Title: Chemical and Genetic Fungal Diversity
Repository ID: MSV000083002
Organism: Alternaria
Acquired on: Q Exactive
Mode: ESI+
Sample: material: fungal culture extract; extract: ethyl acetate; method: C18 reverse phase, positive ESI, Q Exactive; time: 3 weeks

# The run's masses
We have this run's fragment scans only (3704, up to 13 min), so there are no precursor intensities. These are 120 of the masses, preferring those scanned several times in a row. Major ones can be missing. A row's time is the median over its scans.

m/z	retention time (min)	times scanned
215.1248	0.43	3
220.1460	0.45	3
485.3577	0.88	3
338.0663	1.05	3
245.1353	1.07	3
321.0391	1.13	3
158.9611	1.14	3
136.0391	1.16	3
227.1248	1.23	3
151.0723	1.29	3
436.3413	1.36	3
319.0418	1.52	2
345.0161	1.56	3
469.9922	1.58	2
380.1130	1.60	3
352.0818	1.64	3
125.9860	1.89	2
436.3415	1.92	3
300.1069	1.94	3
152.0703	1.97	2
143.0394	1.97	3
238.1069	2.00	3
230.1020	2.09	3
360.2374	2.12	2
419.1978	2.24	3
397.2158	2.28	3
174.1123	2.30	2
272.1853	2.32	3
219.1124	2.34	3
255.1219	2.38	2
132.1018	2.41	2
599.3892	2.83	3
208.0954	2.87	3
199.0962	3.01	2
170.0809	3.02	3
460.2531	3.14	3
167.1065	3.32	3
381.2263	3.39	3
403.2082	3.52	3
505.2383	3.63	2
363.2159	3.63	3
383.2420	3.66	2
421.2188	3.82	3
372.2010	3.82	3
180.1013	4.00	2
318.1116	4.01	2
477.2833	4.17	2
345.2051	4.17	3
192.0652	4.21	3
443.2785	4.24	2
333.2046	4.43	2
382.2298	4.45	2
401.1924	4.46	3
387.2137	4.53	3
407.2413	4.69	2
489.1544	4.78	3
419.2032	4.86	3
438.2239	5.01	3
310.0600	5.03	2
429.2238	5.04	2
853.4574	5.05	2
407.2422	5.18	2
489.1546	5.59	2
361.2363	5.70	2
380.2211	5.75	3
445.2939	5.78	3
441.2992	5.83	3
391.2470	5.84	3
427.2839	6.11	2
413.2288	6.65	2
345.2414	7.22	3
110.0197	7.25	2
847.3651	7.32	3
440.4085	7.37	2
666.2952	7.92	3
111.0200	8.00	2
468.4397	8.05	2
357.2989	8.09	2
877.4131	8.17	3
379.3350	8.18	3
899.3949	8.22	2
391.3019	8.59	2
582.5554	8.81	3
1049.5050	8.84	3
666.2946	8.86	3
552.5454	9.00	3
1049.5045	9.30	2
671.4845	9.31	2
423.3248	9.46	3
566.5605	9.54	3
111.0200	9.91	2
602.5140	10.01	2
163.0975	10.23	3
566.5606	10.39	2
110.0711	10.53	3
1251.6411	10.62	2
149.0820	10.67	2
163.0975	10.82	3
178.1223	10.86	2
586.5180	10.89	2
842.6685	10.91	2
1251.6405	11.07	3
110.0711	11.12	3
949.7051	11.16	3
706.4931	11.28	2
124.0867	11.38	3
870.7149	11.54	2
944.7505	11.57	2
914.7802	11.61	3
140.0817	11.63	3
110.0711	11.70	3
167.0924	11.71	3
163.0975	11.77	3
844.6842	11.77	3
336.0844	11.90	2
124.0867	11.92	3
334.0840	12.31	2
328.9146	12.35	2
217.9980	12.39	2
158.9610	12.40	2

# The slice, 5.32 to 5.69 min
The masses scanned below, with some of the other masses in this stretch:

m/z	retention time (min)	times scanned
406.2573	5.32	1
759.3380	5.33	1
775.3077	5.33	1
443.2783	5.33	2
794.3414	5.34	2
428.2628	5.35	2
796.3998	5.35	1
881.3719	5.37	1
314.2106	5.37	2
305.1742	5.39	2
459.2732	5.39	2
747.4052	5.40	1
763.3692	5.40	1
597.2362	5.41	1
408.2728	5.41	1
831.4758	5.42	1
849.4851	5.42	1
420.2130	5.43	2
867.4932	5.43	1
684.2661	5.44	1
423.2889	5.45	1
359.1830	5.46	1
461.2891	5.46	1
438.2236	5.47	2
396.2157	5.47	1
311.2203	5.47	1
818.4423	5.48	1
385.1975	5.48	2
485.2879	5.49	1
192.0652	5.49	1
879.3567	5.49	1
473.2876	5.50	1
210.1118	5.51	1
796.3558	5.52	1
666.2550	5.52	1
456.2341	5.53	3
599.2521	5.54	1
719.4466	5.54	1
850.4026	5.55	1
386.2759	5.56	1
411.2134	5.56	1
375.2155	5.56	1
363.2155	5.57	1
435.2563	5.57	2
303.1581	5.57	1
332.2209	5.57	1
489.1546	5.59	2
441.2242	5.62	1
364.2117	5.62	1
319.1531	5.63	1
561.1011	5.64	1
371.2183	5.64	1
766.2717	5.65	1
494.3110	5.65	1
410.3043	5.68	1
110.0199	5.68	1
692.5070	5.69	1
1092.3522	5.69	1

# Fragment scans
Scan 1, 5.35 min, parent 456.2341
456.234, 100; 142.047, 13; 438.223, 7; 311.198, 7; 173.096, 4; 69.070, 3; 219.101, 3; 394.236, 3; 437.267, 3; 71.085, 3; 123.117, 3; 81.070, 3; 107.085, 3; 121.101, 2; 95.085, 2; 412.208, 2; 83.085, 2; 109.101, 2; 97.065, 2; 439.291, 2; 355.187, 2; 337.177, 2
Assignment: Likely formula C24H35NO6 ([M+Na]+, ion C24H35NNaO6+). Estimated probability 0.95.
Annotated peaks: m/z 69.070 C5H9+; m/z 71.085 C5H11+; m/z 81.070 C6H9+; m/z 83.085 C6H11+; m/z 95.085 C7H11+; m/z 97.065 C6H9O+; m/z 107.085 C8H11+; m/z 109.101 C8H13+; m/z 123.117 C9H15+; m/z 142.047 C4H9NNaO3+; m/z 173.096 C12H13O+; m/z 219.101 C13H15O3+; m/z 311.198 C19H28NaO2+; m/z 337.177 C20H26NaO3+; m/z 355.187 C20H28NaO4+; m/z 412.208 C22H31NNaO5+ (loss of C2H4O); m/z 438.223 C24H33NNaO5+ (loss of H2O); m/z 456.234 C24H35NNaO6+ (precursor)

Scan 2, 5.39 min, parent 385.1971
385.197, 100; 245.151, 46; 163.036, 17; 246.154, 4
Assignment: Likely formula C21H30O5 ([M+Na]+, ion C21H30NaO5+). Estimated probability 0.72.
Chance of each structure for C21H30O5 [M+Na]+: 0.06 Talarolutin A, CC1CC(=O)C2=C(O1)OC1(C)CCC3C(C)(C)C(O)CC(=O)C3(C)C1C2; 0.04 CC1CC(=O)C2=C(O1)OC1(C)CCC3(O)C(C)(C)CCC(=O)C3(C)C1C2; 0.90 none of these
Annotated peaks: m/z 163.036 C7H8NaO3+; m/z 245.151 C14H22NaO2+; m/z 385.197 C21H30NaO5+ (precursor)

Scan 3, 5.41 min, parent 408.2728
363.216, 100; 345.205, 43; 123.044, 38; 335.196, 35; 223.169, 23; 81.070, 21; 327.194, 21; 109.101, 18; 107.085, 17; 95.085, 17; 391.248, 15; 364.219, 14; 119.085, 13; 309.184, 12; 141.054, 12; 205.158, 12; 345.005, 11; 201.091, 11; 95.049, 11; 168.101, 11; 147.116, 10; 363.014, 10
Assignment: Best ion formula, uncertain: C23H38NO5+. Estimated probability 0.57.
Annotated peaks: m/z 81.070 C6H9+; m/z 95.049 C6H7O+; m/z 95.085 C7H11+; m/z 107.085 C8H11+; m/z 109.101 C8H13+; m/z 119.085 C9H11+; m/z 123.044 C7H7O2+; m/z 141.054 C7H9O3+; m/z 147.116 C11H15+; m/z 168.101 C9H14NO2+; m/z 201.091 C13H13O2+; m/z 205.158 C14H21O+; m/z 223.169 C14H23O2+; m/z 309.184 C21H25O2+; m/z 327.194 C21H27O3+; m/z 345.205 C21H29O4+; m/z 363.216 C21H31O5+ (loss of C2H7N); m/z 391.248 C23H35O5+ (loss of NH3)

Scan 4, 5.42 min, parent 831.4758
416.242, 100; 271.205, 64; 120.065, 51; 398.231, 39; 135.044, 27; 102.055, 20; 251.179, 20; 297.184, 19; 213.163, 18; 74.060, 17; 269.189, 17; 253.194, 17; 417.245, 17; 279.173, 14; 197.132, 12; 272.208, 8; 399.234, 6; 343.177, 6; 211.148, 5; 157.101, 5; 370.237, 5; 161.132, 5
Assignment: Best ion formula, uncertain: C48H67N2O10+. Another ion of the same compound would help confirm this. Estimated probability 0.83.
Annotated peaks: m/z 74.060 C3H8NO+; m/z 102.055 C4H8NO2+; m/z 120.065 C4H10NO3+; m/z 135.044 C8H7O2+; m/z 157.101 C12H13+; m/z 161.132 C12H17+; m/z 197.132 C15H17+; m/z 211.148 C16H19+; m/z 213.163 C16H21+; m/z 251.179 C19H23+; m/z 253.194 C19H25+; m/z 269.189 C19H25O+; m/z 271.205 C19H27O+; m/z 279.173 C20H23O+; m/z 297.184 C20H25O2+; m/z 370.237 C23H32NO3+; m/z 398.231 C24H32NO4+; m/z 416.242 C24H34NO5+

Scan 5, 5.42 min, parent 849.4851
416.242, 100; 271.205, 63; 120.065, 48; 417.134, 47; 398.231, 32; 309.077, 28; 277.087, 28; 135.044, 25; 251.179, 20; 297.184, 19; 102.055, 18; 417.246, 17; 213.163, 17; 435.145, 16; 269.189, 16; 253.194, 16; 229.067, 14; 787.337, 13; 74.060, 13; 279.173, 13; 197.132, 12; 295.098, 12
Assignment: Fragments with one fitting formula: 120.065 C4H10NO3+, 102.055 C4H8NO2+, 74.060 C3H8NO+.

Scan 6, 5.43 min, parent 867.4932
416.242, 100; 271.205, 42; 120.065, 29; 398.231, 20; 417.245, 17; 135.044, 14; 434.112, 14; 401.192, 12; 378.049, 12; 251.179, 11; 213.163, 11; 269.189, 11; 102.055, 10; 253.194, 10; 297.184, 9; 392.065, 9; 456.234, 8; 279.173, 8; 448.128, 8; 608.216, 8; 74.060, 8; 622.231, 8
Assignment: Fragments with one fitting formula: 120.065 C4H10NO3+, 102.055 C4H8NO2+, 74.060 C3H8NO+.

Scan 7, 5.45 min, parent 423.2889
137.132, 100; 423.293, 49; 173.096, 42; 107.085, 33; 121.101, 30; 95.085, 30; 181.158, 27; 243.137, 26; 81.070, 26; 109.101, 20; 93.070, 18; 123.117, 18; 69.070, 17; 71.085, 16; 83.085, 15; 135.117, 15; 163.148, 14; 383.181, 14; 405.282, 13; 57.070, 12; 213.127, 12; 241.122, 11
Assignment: Best ion formula, uncertain: C28H39O3+. Estimated probability 0.81.
Annotated peaks: m/z 57.070 C4H9+; m/z 69.070 C5H9+; m/z 71.085 C5H11+; m/z 81.070 C6H9+; m/z 83.085 C6H11+; m/z 93.070 C7H9+; m/z 95.085 C7H11+; m/z 107.085 C8H11+; m/z 109.101 C8H13+; m/z 123.117 C9H15+; m/z 135.117 C10H15+; m/z 137.132 C10H17+; m/z 163.148 C12H19+; m/z 173.096 C12H13O+; m/z 181.158 C12H21O+; m/z 213.127 C15H17O+; m/z 241.122 C16H17O2+; m/z 243.137 C16H19O2+; m/z 423.293 C28H39O3+ (precursor)

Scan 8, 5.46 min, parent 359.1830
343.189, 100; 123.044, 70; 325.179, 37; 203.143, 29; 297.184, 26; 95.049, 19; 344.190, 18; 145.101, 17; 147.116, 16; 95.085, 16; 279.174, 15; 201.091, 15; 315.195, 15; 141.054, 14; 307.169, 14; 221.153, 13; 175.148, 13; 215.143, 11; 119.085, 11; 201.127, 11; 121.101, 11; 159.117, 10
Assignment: Ion formula C21H27O5+; adduct and structure open. Estimated probability 0.99.
Annotated peaks: m/z 95.049 C6H7O+; m/z 95.085 C7H11+; m/z 119.085 C9H11+; m/z 123.044 C7H7O2+; m/z 141.054 C7H9O3+; m/z 145.101 C11H13+; m/z 147.116 C11H15+; m/z 159.117 C12H15+; m/z 175.148 C13H19+; m/z 201.091 C13H13O2+; m/z 201.127 C14H17O+; m/z 203.143 C14H19O+; m/z 215.143 C15H19O+; m/z 221.153 C14H21O2+; m/z 279.174 C20H23O+ (loss of CH4O4); m/z 297.184 C20H25O2+ (loss of CH2O3); m/z 315.195 C20H27O3+ (loss of CO2)

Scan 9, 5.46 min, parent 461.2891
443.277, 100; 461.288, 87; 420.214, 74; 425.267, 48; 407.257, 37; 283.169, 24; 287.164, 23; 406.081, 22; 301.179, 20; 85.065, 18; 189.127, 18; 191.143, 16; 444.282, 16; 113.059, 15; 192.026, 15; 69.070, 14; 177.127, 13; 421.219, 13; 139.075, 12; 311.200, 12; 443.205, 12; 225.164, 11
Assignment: Likely formula C27H40O6 ([M+H]+, ion C27H41O6+). Estimated probability 0.79.
Annotated peaks: m/z 69.070 C5H9+; m/z 85.065 C5H9O+; m/z 113.059 C6H9O2+; m/z 139.075 C8H11O2+; m/z 177.127 C12H17O+; m/z 189.127 C13H17O+; m/z 191.143 C13H19O+; m/z 225.164 C17H21+; m/z 283.169 C19H23O2+; m/z 287.164 C18H23O3+; m/z 301.179 C19H25O3+; m/z 311.200 C21H27O2+; m/z 407.257 C27H35O3+ (loss of 3 H2O); m/z 425.267 C27H37O4+ (loss of 2 H2O); m/z 443.277 C27H39O5+ (loss of H2O); m/z 461.288 C27H41O6+ (precursor)

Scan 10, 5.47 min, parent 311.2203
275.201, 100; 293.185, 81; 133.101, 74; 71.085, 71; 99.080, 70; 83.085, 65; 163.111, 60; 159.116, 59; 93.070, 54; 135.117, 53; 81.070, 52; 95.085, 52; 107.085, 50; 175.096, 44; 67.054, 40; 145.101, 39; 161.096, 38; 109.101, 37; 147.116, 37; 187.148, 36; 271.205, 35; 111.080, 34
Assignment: Best ion formula, uncertain: C18H31O4+. Estimated probability 0.60.
Annotated peaks: m/z 67.054 C5H7+; m/z 71.085 C5H11+; m/z 81.070 C6H9+; m/z 83.085 C6H11+; m/z 93.070 C7H9+; m/z 95.085 C7H11+; m/z 99.080 C6H11O+; m/z 107.085 C8H11+; m/z 109.101 C8H13+; m/z 111.080 C7H11O+; m/z 133.101 C10H13+; m/z 135.117 C10H15+; m/z 145.101 C11H13+; m/z 147.116 C11H15+; m/z 159.116 C12H15+; m/z 161.096 C11H13O+; m/z 163.111 C11H15O+; m/z 175.096 C8H15O4+

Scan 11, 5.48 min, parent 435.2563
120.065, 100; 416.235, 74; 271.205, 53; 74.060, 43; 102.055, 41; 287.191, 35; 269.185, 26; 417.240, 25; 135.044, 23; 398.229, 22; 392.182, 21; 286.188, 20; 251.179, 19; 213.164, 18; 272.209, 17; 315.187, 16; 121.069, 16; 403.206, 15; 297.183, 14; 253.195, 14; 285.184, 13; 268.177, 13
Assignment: Best ion formula, uncertain: C24H36NO6+. The selected precursor is its M+1 isotope peak. Estimated probability 0.51.

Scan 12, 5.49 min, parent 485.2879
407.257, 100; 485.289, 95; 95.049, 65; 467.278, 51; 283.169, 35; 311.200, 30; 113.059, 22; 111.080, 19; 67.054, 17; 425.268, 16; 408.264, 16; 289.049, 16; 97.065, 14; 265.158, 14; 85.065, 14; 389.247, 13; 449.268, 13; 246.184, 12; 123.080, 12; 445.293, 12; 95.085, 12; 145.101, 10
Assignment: The ion is best explained as C29H41O6+.
Annotated peaks: m/z 67.054 C5H7+; m/z 85.065 C5H9O+; m/z 95.049 C6H7O+; m/z 95.085 C7H11+; m/z 97.065 C6H9O+; m/z 111.080 C7H11O+; m/z 113.059 C6H9O2+; m/z 123.080 C8H11O+; m/z 145.101 C11H13+; m/z 265.158 C19H21O+; m/z 283.169 C19H23O2+; m/z 311.200 C21H27O2+; m/z 389.247 C27H33O2+; m/z 407.257 C27H35O3+ (loss of C2H6O3); m/z 408.264 C27H36O3+•; m/z 425.268 C27H37O4+ (loss of C2H4O2); m/z 449.268 C29H37O4+ (loss of 2 H2O); m/z 467.278 C29H39O5+ (loss of H2O); m/z 485.289 C29H41O6+ (precursor)

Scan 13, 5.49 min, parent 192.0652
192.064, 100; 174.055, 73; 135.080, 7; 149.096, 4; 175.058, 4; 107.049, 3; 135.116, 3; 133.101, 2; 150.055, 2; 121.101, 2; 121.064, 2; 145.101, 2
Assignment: Ion formula C10H10NO3+; adduct and structure open. This scan alone may not settle the call. Estimated probability 0.98.
Annotated peaks: m/z 107.049 C7H7O+ (loss of C3H3NO2); m/z 174.055 C10H8NO2+ (loss of H2O); m/z 192.064 C10H10NO3+ (precursor)

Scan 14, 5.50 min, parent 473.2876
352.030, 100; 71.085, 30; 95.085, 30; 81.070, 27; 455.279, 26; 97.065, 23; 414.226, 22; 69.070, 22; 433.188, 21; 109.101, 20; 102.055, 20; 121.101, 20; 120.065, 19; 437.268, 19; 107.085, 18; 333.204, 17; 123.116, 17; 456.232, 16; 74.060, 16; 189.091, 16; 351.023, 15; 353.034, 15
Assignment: Ion formula C28H41O6+; adduct and structure open. This scan alone may not settle the call. Estimated probability 0.91.
Annotated peaks: m/z 69.070 C5H9+; m/z 71.085 C5H11+; m/z 81.070 C6H9+; m/z 95.085 C7H11+; m/z 97.065 C6H9O+; m/z 107.085 C8H11+; m/z 109.101 C8H13+; m/z 123.116 C9H15+; m/z 189.091 C12H13O2+; m/z 437.268 C28H37O4+ (loss of 2 H2O); m/z 455.279 C28H39O5+ (loss of H2O)

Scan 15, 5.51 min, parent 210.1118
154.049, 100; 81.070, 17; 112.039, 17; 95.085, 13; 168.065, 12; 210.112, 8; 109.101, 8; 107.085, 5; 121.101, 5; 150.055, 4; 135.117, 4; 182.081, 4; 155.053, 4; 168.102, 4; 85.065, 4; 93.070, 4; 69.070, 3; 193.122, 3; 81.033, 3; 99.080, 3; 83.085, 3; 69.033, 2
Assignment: Likely formula C11H15NO3 ([M+H]+, ion C11H16NO3+). Estimated probability 0.83.
Annotated peaks: m/z 81.070 C6H9+; m/z 95.085 C7H11+; m/z 107.085 C8H11+; m/z 109.101 C8H13+; m/z 112.039 C5H6NO2+ (loss of C6H10O); m/z 135.117 C10H15+ (loss of CHNO3); m/z 150.055 C8H8NO2+ (loss of C3H8O); m/z 154.049 C7H8NO3+ (loss of C4H8); m/z 168.065 C8H10NO3+ (loss of C3H6); m/z 210.112 C11H16NO3+ (precursor)

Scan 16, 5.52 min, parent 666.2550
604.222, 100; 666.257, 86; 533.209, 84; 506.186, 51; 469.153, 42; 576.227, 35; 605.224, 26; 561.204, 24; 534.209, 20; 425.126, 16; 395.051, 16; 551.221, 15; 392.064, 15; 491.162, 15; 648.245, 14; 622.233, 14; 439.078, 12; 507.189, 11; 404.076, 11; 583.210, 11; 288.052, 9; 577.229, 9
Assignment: Mass differences fit H2O to 648.245.

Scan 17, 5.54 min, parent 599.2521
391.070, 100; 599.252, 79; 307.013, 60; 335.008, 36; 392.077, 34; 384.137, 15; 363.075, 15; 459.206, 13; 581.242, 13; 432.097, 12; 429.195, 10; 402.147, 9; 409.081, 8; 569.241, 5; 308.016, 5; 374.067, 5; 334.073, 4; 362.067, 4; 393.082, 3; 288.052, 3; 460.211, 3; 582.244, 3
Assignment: Tentative formulas, best first: C30H39N4O7S+, score 0.19. Mass differences fit H2O to 581.242.

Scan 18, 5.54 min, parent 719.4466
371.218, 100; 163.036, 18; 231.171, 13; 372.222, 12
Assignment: Best ion formula, uncertain: C42H64NaO8+. Estimated probability 0.67.
Annotated peaks: m/z 163.036 C7H8NaO3+; m/z 231.171 C14H24NaO+; m/z 371.218 C21H32NaO4+

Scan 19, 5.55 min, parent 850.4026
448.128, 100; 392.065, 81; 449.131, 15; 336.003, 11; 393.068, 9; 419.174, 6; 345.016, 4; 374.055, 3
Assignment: Best ion formula, uncertain: C46H60NO14+. Another ion of the same compound would help confirm this.

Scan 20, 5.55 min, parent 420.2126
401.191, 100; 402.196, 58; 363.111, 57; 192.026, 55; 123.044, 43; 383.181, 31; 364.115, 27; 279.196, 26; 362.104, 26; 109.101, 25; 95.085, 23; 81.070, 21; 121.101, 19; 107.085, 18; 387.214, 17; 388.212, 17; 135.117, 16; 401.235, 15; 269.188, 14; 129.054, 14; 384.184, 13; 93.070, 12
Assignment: Fragments with one fitting formula: 135.117 C10H15+, 129.054 C6H9O3+, 123.044 C7H7O2+, 109.101 C8H13+, 107.085 C8H11+, 95.085 C7H11+, 93.070 C7H9+, 81.070 C6H9+.

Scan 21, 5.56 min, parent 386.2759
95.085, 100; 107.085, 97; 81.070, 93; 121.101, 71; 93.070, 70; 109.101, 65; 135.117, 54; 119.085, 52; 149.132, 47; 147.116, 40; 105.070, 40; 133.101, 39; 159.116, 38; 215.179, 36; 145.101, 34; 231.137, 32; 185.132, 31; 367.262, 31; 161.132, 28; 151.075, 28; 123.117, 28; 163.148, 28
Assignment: Best ion formula, uncertain: C25H37O3+. The selected precursor is its M+1 isotope peak. Estimated probability 0.70.

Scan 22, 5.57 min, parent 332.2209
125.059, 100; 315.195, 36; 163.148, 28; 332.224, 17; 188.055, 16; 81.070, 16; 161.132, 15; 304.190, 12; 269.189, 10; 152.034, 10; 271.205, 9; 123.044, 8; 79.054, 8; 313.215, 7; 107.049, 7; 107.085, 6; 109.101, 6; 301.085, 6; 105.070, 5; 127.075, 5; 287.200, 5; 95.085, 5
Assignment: Ion formula C20H30NO3+; adduct and structure open. This scan alone may not settle the call. Estimated probability 0.91.
Annotated peaks: m/z 79.054 C6H7+; m/z 81.070 C6H9+; m/z 95.085 C7H11+; m/z 105.070 C8H9+; m/z 107.049 C7H7O+; m/z 107.085 C8H11+; m/z 109.101 C8H13+; m/z 123.044 C7H7O2+; m/z 125.059 C7H9O2+; m/z 127.075 C7H11O2+; m/z 152.034 C7H6NO3+; m/z 161.132 C12H17+; m/z 163.148 C12H19+; m/z 269.189 C19H25O+ (loss of CH5NO2); m/z 271.205 C19H27O+ (loss of CH3NO2); m/z 287.200 C19H27O2+ (loss of CH3NO); m/z 304.190 C18H26NO3+ (loss of C2H4); m/z 315.195 C20H27O3+ (loss of NH3); m/z 332.224 C20H30NO3+ (precursor)

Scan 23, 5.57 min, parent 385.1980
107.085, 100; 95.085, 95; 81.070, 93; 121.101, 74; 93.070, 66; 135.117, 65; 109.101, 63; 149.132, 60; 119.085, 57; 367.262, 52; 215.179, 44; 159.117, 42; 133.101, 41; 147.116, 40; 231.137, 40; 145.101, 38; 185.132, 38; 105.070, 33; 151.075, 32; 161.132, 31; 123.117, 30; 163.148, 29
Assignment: Best ion formula, uncertain: C21H30NaO5+. Estimated probability 0.65.
Annotated peaks: m/z 81.070 C6H9+; m/z 93.070 C7H9+; m/z 95.085 C7H11+; m/z 105.070 C8H9+; m/z 107.085 C8H11+; m/z 109.101 C8H13+; m/z 119.085 C9H11+; m/z 123.117 C9H15+; m/z 133.101 C10H13+; m/z 135.117 C10H15+; m/z 145.101 C11H13+; m/z 147.116 C11H15+; m/z 149.132 C11H17+; m/z 151.075 C9H11O2+; m/z 159.117 C12H15+; m/z 161.132 C12H17+; m/z 163.148 C12H19+; m/z 185.132 C14H17+; m/z 215.179 C16H23+; m/z 231.137 C15H19O2+

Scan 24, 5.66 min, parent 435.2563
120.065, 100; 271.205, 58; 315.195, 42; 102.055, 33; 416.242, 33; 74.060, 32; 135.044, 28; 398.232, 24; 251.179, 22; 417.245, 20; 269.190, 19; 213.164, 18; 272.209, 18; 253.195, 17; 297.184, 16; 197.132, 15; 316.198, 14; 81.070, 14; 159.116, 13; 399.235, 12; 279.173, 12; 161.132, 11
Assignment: Best ion formula, uncertain: C24H36NO6+. The selected precursor is its M+1 isotope peak. Estimated probability 0.68.

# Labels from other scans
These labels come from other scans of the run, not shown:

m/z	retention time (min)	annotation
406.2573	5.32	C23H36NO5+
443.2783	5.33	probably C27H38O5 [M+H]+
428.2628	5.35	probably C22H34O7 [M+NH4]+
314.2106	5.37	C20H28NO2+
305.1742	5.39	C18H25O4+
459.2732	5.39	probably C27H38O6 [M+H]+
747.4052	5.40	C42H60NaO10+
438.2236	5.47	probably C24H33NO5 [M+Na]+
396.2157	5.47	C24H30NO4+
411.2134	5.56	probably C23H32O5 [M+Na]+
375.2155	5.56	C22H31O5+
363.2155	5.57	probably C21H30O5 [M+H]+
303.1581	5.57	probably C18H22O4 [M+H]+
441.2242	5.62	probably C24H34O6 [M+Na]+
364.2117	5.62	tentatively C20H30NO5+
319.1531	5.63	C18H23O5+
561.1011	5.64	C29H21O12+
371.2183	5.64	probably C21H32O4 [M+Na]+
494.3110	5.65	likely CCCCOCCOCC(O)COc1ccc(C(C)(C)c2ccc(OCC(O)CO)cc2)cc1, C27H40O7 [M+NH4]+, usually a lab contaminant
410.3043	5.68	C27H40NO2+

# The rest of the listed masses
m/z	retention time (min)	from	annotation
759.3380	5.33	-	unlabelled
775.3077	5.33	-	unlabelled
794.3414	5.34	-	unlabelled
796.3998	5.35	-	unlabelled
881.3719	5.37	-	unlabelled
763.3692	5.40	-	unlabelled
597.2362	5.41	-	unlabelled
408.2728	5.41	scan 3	tentatively C23H38NO5+
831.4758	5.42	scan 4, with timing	probably [2M+H]+ of the molecule that gives 438.2236 (C24H33NO5)
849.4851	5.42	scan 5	unlabelled
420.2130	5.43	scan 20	unlabelled
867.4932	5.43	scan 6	unlabelled
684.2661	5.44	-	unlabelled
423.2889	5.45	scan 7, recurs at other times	tentatively C28H39O3+ (perhaps background, or a peak's tail)
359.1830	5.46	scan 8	C21H27O5+
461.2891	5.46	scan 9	probably C27H40O6 [M+H]+
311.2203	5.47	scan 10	tentatively C18H31O4+
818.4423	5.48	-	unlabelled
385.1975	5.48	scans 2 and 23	probably C21H30O5 [M+Na]+
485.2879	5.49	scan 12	C29H41O6+
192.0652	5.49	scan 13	probably C10H10NO3+
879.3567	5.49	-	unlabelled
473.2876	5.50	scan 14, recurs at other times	probably C28H41O6+ (perhaps background, or a peak's tail)
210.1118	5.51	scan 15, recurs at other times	probably C11H15NO3 [M+H]+ (perhaps background, or a peak's tail)
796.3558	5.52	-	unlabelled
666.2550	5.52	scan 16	unlabelled
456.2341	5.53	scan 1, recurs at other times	probably C24H35NO6 [M+Na]+ (perhaps background, or a peak's tail)
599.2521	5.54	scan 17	unlabelled
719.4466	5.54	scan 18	tentatively C42H64NaO8+
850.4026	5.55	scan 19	tentatively C46H60NO14+
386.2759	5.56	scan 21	perhaps an isotope peak of C25H37O3+
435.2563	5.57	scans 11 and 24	perhaps an isotope peak of C24H36NO6+
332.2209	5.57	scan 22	probably C20H30NO3+
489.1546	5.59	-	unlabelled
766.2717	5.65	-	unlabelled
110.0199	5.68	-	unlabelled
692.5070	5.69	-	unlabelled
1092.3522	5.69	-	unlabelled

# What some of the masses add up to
- At 5.47 min, 2 masses probably come from one molecule, C24H33NO5: 438.2236 [M+Na]+ and 831.4758 [2M+H]+.